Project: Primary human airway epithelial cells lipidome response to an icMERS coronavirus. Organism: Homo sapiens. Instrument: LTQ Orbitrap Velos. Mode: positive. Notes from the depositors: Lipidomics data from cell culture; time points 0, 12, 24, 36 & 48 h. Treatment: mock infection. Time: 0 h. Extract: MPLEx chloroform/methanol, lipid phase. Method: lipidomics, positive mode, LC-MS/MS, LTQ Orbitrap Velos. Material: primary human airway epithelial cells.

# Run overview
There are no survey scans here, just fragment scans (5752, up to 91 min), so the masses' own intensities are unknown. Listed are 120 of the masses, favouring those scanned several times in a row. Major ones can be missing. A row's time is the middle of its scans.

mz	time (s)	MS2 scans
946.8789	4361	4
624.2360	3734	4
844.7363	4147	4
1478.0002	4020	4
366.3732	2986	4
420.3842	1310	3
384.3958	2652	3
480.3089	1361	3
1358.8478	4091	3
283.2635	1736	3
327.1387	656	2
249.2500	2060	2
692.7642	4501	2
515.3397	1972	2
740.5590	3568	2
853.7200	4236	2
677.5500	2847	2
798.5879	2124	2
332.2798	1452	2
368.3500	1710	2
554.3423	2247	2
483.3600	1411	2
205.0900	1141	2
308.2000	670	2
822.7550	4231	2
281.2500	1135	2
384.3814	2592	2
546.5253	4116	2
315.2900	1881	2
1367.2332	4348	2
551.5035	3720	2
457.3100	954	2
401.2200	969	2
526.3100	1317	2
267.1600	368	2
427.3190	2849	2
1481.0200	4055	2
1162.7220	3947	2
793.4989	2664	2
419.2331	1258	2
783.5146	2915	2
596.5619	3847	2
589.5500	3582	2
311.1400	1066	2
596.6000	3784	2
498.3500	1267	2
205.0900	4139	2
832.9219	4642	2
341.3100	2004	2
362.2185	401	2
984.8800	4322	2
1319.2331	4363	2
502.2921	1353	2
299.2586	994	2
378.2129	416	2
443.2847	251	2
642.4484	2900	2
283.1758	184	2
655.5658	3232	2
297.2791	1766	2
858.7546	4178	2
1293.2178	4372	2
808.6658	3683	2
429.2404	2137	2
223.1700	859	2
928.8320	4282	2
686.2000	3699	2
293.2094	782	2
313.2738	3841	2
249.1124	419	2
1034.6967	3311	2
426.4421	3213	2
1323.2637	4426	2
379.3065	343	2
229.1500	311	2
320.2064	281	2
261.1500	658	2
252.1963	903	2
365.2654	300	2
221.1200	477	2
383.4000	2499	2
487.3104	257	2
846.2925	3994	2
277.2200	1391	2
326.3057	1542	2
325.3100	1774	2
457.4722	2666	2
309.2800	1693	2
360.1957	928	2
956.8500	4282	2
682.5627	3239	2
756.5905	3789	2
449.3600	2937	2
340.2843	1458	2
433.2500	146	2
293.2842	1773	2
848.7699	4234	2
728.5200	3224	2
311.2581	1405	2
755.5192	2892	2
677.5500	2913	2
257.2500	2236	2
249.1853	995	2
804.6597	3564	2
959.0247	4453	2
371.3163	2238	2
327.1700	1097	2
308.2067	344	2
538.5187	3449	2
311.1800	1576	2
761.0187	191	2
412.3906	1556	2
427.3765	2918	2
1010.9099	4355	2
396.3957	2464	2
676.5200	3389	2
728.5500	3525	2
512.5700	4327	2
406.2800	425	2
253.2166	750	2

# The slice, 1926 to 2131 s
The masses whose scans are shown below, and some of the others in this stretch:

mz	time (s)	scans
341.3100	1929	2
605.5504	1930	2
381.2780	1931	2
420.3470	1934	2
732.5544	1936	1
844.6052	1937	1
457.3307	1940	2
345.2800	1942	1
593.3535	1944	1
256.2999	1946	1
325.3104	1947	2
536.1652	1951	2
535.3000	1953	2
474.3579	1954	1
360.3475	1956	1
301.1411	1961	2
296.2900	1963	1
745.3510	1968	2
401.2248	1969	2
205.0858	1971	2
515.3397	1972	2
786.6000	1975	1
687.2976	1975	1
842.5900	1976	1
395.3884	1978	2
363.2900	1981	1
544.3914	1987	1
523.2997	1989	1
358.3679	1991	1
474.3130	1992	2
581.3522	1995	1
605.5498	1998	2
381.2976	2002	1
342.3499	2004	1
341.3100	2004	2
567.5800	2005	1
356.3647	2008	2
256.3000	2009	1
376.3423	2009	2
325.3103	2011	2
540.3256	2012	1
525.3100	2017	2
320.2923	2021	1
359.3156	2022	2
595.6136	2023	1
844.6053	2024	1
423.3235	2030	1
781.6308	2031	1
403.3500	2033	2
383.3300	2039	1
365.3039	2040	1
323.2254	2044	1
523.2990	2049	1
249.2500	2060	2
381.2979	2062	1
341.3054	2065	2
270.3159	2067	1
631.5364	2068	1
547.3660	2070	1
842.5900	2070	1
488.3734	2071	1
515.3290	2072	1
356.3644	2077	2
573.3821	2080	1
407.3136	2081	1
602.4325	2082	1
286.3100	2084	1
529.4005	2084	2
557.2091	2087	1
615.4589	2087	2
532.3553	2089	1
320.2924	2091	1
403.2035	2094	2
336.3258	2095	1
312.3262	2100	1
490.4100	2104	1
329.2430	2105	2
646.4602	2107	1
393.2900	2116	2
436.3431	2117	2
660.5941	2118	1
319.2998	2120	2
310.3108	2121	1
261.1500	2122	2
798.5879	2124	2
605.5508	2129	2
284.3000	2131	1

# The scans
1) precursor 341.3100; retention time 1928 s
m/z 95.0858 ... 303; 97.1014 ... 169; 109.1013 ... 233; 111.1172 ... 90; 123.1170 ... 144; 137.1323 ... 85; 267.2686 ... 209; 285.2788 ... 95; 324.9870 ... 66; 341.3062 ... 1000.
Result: Fragments with one fitting formula: 137.1323 C10H17+, 123.1170 C9H15+, 111.1172 C8H15+, 109.1013 C8H13+, 97.1014 C7H13+, 95.0858 C7H11+. No confident formula. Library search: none.

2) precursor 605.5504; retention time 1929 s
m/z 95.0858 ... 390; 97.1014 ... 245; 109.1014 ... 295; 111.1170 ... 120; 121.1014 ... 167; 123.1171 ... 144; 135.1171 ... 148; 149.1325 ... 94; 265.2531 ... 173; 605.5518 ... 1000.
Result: Composition C39H73O4+; not identified further.
Fragment ions: 95.0858 = C7H11+; 97.1014 = C7H13+; 109.1014 = C8H13+; 111.1170 = C8H15+; 121.1014 = C9H13+; 123.1171 = C9H15+; 135.1171 = C10H15+; 149.1325 = C11H17+; 265.2531 = C18H33O+; 605.5518 = precursor

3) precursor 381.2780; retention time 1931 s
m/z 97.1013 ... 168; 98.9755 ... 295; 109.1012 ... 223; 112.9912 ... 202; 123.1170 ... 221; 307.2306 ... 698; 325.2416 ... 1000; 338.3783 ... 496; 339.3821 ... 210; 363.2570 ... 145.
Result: Fragments with one fitting formula: 123.1170 C9H15+, 109.1012 C8H13+, 97.1013 C7H13+. No confident formula. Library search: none.

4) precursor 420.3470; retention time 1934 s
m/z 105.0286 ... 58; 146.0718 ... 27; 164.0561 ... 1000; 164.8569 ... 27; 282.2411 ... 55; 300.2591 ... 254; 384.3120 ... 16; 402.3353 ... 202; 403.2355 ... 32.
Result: Composition C26H46NO3+; not identified further. A better scan would help confirm this. Much of the strong signal is not assigned to this ion.

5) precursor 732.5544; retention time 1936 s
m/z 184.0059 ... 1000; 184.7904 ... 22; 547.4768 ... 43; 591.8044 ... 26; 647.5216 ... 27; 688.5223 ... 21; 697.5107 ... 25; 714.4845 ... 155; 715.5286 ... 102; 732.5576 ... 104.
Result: Neutral losses: NH3 to 715.5286. Ranked ion formulas (unconfirmed): C39H78N3O7S+ 0.09. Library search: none.

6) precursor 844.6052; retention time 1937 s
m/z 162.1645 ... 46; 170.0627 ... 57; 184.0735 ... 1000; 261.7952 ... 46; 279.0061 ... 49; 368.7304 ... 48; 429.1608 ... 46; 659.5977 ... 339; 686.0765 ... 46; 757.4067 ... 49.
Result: phosphatidylserine; PS 40:2; C46H86NO10P; [M+H]+.
Fragment ions: 279.0061 = C12H8O6P+; 659.5977 = C43H79O4+ loss of C3H8NO6P

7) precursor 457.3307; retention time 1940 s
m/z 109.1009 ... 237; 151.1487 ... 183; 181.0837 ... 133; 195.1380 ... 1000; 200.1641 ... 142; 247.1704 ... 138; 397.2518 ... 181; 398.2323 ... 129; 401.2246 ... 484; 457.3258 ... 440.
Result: Best ion formula, uncertain: C29H45O4+. A better scan would help confirm this.
Fragment ions: 109.1009 = C8H13+; 151.1487 = C11H19+; 195.1380 = C12H19O2+; 247.1704 = C16H23O2+

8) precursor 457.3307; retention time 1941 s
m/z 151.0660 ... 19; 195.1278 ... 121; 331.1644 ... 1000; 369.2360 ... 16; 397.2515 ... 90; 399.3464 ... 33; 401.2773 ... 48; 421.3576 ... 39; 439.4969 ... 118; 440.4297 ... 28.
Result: Best ion formula, uncertain: C29H45O4+. A better scan would help confirm this. Much of the strong signal is not assigned to this ion.

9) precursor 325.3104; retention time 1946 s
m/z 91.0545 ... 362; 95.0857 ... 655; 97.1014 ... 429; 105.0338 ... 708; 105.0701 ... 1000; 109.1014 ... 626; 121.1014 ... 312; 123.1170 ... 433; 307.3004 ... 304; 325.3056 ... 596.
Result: Composition C21H41O2+; not identified further.
Fragment ions: 91.0545 = C7H7+; 95.0857 = C7H11+; 97.1014 = C7H13+; 105.0701 = C8H9+; 109.1014 = C8H13+; 121.1014 = C9H13+; 123.1170 = C9H15+; 307.3004 = C21H39O+ loss of H2O

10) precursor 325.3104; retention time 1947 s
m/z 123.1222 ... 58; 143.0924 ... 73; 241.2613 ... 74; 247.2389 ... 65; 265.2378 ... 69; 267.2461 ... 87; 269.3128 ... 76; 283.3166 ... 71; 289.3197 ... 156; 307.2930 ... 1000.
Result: Composition C21H41O2+; not identified further. A better scan would help confirm this. Much of the strong signal is not assigned to this ion.

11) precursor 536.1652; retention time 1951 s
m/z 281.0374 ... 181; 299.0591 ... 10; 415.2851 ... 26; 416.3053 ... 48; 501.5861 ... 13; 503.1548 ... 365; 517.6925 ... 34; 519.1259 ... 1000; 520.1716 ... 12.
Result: Reads as siloxane background ion. A better scan would help confirm this.

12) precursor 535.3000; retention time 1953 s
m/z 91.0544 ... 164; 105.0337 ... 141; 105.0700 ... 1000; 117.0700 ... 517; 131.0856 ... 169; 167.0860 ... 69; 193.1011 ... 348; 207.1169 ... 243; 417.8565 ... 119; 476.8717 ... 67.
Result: Fragments with one fitting formula: 131.0856 C10H11+, 117.0700 C9H9+, 105.0700 C8H9+, 91.0544 C7H7+. Ranked ion formulas (unconfirmed): C40H39O+ 0.26. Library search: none.

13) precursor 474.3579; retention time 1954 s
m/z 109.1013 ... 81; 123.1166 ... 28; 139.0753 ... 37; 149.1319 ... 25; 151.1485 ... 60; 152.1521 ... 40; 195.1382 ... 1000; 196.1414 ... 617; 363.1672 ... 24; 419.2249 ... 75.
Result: Best ion formula, uncertain: C29H48NO4+. A better scan would help confirm this.
Fragment ions: 109.1013 = C8H13+; 151.1485 = C11H19+; 195.1382 = C12H19O2+

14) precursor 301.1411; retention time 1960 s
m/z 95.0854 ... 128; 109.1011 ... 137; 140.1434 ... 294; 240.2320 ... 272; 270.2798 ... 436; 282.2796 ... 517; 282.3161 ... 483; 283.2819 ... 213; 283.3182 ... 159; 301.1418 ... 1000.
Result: Fragments with one fitting formula: 140.1434 C9H18N+, 109.1011 C8H13+, 95.0854 C7H11+. No confident formula. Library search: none.

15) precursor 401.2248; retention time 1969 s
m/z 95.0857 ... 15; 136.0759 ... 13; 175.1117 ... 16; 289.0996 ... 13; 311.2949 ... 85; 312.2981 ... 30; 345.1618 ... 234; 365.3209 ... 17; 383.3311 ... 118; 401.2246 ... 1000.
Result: Neutral losses: C4H8 to 345.1618. Fragments with one fitting formula: 95.0857 C7H11+. No confident formula. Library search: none.

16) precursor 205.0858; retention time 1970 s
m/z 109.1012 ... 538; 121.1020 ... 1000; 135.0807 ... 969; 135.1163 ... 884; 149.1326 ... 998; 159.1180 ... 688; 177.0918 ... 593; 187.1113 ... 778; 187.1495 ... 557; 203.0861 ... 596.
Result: Best ion formula, uncertain: C12H13O3+. This spectrum alone may not be enough to confirm it.

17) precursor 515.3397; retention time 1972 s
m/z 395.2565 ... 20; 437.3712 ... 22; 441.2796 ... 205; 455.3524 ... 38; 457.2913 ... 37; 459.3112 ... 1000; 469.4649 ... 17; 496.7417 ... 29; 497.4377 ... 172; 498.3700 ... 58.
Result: Ranked ion formulas (unconfirmed): C31H47O6+ 0.08. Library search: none.

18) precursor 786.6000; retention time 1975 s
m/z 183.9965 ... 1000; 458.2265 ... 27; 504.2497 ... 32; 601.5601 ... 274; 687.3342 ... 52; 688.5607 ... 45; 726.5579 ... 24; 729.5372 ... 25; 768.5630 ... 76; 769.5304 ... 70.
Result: Best ion formula, uncertain: C44H85NO8P+. A better scan would help confirm this.

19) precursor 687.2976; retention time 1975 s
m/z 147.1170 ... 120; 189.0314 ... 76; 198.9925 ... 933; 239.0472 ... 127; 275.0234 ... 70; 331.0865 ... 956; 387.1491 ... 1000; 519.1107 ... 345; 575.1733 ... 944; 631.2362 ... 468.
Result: Neutral losses: C4H8 to 631.2362. Fragments with one fitting formula: 147.1170 C11H15+. No confident formula. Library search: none.

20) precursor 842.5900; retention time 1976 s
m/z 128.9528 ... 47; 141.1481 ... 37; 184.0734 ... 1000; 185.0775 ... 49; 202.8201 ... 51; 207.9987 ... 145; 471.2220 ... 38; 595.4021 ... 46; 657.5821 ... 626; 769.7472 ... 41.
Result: Fragments are those of a phosphatidylserine. Mass fits PS 40:3, C46H84NO10P, as [M+H]+.
Fragment ions: 657.5821 = C43H77O4+ loss of C3H8NO6P

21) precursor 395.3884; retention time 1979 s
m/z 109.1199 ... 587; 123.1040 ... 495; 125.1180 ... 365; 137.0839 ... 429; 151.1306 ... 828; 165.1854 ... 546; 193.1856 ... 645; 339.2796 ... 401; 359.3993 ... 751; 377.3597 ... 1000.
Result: Composition C26H51O2+; not identified further. A better scan would help confirm this. Much of the strong signal is not assigned to this ion.

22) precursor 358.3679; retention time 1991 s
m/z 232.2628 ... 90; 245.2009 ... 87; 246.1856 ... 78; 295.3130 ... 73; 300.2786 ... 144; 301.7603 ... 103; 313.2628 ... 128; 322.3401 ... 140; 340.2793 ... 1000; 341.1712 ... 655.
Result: Best ion formula, uncertain: C22H48NO2+.

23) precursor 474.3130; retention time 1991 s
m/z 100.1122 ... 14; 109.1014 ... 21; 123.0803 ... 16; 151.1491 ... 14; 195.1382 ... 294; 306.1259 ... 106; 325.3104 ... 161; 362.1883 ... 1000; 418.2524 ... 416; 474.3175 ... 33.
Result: Neutral losses: C4H8 to 418.2524. Ranked ion formulas (unconfirmed): C28H45NO3P+ 0.21. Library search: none.

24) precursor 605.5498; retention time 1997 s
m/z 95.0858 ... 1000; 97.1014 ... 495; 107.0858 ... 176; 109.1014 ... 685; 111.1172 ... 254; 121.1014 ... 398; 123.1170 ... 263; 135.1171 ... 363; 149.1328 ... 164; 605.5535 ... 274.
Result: Composition C39H73O4+; not identified further.
Fragment ions: 95.0858 = C7H11+; 97.1014 = C7H13+; 107.0858 = C8H11+; 109.1014 = C8H13+; 111.1172 = C8H15+; 121.1014 = C9H13+; 123.1170 = C9H15+; 135.1171 = C10H15+; 149.1328 = C11H17+; 605.5535 = precursor

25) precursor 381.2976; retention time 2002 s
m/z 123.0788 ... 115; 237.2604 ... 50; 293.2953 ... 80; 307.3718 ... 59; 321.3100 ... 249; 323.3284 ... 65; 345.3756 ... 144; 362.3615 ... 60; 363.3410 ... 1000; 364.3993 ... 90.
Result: Best ion formula, uncertain: C21H42NaO4+. This ion alone may not settle the call.

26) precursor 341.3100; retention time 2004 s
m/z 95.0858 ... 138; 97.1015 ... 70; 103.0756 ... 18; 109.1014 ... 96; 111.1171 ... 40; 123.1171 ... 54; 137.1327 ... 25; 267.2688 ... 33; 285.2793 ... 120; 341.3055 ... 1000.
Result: Fragments with one fitting formula: 137.1327 C10H17+, 123.1171 C9H15+, 111.1171 C8H15+, 109.1014 C8H13+, 97.1015 C7H13+, 95.0858 C7H11+. No confident formula. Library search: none.

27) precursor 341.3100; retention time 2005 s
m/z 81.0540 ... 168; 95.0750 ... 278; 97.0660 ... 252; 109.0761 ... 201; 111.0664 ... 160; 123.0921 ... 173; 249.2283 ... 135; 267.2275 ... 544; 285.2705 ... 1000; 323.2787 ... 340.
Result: Fragments with one fitting formula: 123.0921 C7H11N2+, 111.0664 C4H7N4+, 109.0761 C6H9N2+. No confident formula. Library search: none.

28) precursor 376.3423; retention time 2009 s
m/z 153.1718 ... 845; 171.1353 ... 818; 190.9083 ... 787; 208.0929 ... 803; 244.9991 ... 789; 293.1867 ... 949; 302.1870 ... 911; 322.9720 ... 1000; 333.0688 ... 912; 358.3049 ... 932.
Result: Best ion formula, uncertain: C21H46NO4+.

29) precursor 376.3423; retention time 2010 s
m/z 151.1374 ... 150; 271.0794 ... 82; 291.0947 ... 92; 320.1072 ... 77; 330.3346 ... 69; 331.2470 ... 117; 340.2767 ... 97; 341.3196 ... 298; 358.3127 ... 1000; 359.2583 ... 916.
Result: Best ion formula, uncertain: C21H46NO4+. A better scan would help confirm this. Much of the strong signal is not assigned to this ion.

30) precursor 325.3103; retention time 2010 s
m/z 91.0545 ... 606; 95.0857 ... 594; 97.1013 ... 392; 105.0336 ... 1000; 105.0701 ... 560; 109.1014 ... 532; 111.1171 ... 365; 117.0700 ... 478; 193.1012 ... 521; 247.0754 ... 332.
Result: Composition C21H41O2+; not identified further.
Fragment ions: 91.0545 = C7H7+; 95.0857 = C7H11+; 97.1013 = C7H13+; 105.0701 = C8H9+; 109.1014 = C8H13+; 111.1171 = C8H15+

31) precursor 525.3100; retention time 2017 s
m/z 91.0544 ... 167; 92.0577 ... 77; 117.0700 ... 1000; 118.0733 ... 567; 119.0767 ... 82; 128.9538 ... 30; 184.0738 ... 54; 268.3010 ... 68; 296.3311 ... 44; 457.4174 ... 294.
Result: Fragments with one fitting formula: 117.0700 C9H9+, 91.0544 C7H7+. No confident formula. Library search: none.

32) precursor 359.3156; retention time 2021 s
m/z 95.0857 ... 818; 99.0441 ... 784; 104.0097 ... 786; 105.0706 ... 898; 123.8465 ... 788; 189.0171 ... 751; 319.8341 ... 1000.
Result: Best ion formula, uncertain: C21H43O4+. A better scan would help confirm this.

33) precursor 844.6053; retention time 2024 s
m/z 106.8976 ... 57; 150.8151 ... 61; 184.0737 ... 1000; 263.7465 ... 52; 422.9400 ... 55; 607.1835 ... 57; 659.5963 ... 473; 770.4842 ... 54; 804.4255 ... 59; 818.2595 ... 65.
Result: Lipid: PS 40:2 (C46H86NO10P, [M+H]+).
Fragment ions: 659.5963 = C43H79O4+ loss of C3H8NO6P

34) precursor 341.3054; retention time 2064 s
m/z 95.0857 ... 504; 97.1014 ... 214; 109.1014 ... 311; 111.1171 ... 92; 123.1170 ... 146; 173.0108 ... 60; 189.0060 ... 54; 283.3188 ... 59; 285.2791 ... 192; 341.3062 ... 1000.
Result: Likely the lipid MG 18:0 (C21H42O4, [M+H-H2O]+).
Fragment ions: 95.0857 = C7H11+; 97.1014 = C7H13+; 109.1014 = C8H13+; 111.1171 = C8H15+; 123.1170 = C9H15+; 285.2791 = C18H37O2+ loss of C3H4O; 341.3062 = precursor

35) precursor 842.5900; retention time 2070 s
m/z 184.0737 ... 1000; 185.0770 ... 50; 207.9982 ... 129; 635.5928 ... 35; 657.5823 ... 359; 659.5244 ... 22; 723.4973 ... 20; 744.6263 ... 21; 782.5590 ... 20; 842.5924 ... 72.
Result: Fragments are those of a phosphatidylserine. Mass fits PS 40:3, C46H84NO10P, as [M+H]+. Only the total of carbons and double bonds is known.
Fragment ions: 657.5823 = C43H77O4+ loss of C3H8NO6P; 842.5924 = precursor

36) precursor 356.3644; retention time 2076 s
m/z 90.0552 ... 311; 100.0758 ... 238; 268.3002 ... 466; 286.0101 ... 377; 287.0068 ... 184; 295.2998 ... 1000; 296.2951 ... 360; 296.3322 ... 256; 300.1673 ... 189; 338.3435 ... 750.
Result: Fragments with one fitting formula: 90.0552 C3H8NO2+. No confident formula. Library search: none.

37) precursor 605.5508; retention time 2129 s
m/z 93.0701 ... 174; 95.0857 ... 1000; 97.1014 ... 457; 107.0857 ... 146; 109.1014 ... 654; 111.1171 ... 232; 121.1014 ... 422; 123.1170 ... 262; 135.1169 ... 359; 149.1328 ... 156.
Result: Composition C39H73O4+; not identified further.
Fragment ions: 93.0701 = C7H9+; 95.0857 = C7H11+; 97.1014 = C7H13+; 107.0857 = C8H11+; 109.1014 = C8H13+; 111.1171 = C8H15+; 121.1014 = C9H13+; 123.1170 = C9H15+; 135.1169 = C10H15+; 149.1328 = C11H17+

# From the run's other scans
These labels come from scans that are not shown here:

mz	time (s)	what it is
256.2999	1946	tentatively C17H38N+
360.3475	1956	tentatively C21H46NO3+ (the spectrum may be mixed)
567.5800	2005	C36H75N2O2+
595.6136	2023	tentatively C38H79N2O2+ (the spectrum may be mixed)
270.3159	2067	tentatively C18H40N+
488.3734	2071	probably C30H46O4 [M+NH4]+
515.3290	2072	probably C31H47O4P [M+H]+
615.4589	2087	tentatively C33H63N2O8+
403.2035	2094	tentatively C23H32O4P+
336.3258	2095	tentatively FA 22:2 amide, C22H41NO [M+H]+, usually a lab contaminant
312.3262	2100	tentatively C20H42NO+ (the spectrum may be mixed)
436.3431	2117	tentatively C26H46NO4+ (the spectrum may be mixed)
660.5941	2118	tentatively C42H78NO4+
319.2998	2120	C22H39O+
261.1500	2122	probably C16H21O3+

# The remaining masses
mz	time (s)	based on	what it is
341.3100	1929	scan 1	unknown
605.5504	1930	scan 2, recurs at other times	C39H73O4+ (perhaps background, or a peak's tail)
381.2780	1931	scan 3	unknown
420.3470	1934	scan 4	probably C26H46NO3+ (the spectrum may be mixed)
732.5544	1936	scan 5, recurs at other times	unknown (perhaps background, or a peak's tail)
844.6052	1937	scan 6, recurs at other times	PS 40:2, C46H86NO10P [M+H]+ (perhaps background, or a peak's tail)
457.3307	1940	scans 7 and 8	tentatively C29H45O4+
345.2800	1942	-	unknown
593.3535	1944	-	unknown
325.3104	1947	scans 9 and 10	C21H41O2+
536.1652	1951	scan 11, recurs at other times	probably a siloxane background ion (perhaps background, or a peak's tail)
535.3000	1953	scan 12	unknown
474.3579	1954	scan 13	tentatively C29H48NO4+
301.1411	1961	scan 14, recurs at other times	unknown (perhaps background, or a peak's tail)
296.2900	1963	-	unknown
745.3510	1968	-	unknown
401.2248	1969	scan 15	unknown
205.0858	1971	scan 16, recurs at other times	tentatively C12H13O3+ (perhaps background, or a peak's tail)
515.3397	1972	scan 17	unknown
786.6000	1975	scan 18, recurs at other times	tentatively C44H85NO8P+ (perhaps background, or a peak's tail)
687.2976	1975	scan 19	unknown
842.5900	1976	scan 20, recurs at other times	PS 40:3, C46H84NO10P [M+H]+ (perhaps background, or a peak's tail)
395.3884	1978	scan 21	probably C26H51O2+ (the spectrum may be mixed)
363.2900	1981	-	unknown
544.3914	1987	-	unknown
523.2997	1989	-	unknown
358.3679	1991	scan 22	tentatively C22H48NO2+
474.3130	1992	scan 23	unknown
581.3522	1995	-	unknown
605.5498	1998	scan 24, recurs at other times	C39H73O4+ (perhaps background, or a peak's tail)
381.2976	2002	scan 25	tentatively C21H42NaO4+
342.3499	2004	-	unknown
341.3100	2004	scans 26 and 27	unknown
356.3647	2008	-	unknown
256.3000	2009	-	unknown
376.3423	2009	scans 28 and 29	tentatively C21H46NO4+
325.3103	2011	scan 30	C21H41O2+
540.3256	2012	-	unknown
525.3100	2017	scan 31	unknown
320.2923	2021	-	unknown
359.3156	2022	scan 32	tentatively C21H43O4+
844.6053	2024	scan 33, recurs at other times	PS 40:2, C46H86NO10P [M+H]+ (perhaps background, or a peak's tail)
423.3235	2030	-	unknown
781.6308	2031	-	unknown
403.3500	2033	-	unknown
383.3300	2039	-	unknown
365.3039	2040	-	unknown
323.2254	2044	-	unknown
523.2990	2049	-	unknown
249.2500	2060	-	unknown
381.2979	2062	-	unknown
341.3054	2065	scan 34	likely MG 18:0, C21H42O4 [M+H-H2O]+
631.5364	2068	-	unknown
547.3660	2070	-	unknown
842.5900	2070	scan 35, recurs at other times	PS 40:3, C46H84NO10P [M+H]+ (perhaps background, or a peak's tail)
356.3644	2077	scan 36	unknown
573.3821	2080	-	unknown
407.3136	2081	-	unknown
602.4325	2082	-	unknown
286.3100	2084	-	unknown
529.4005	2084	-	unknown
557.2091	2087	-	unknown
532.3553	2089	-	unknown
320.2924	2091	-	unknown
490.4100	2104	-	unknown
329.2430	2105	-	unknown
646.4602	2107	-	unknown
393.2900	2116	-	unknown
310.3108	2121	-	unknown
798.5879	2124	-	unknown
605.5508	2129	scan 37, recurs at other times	C39H73O4+ (perhaps background, or a peak's tail)
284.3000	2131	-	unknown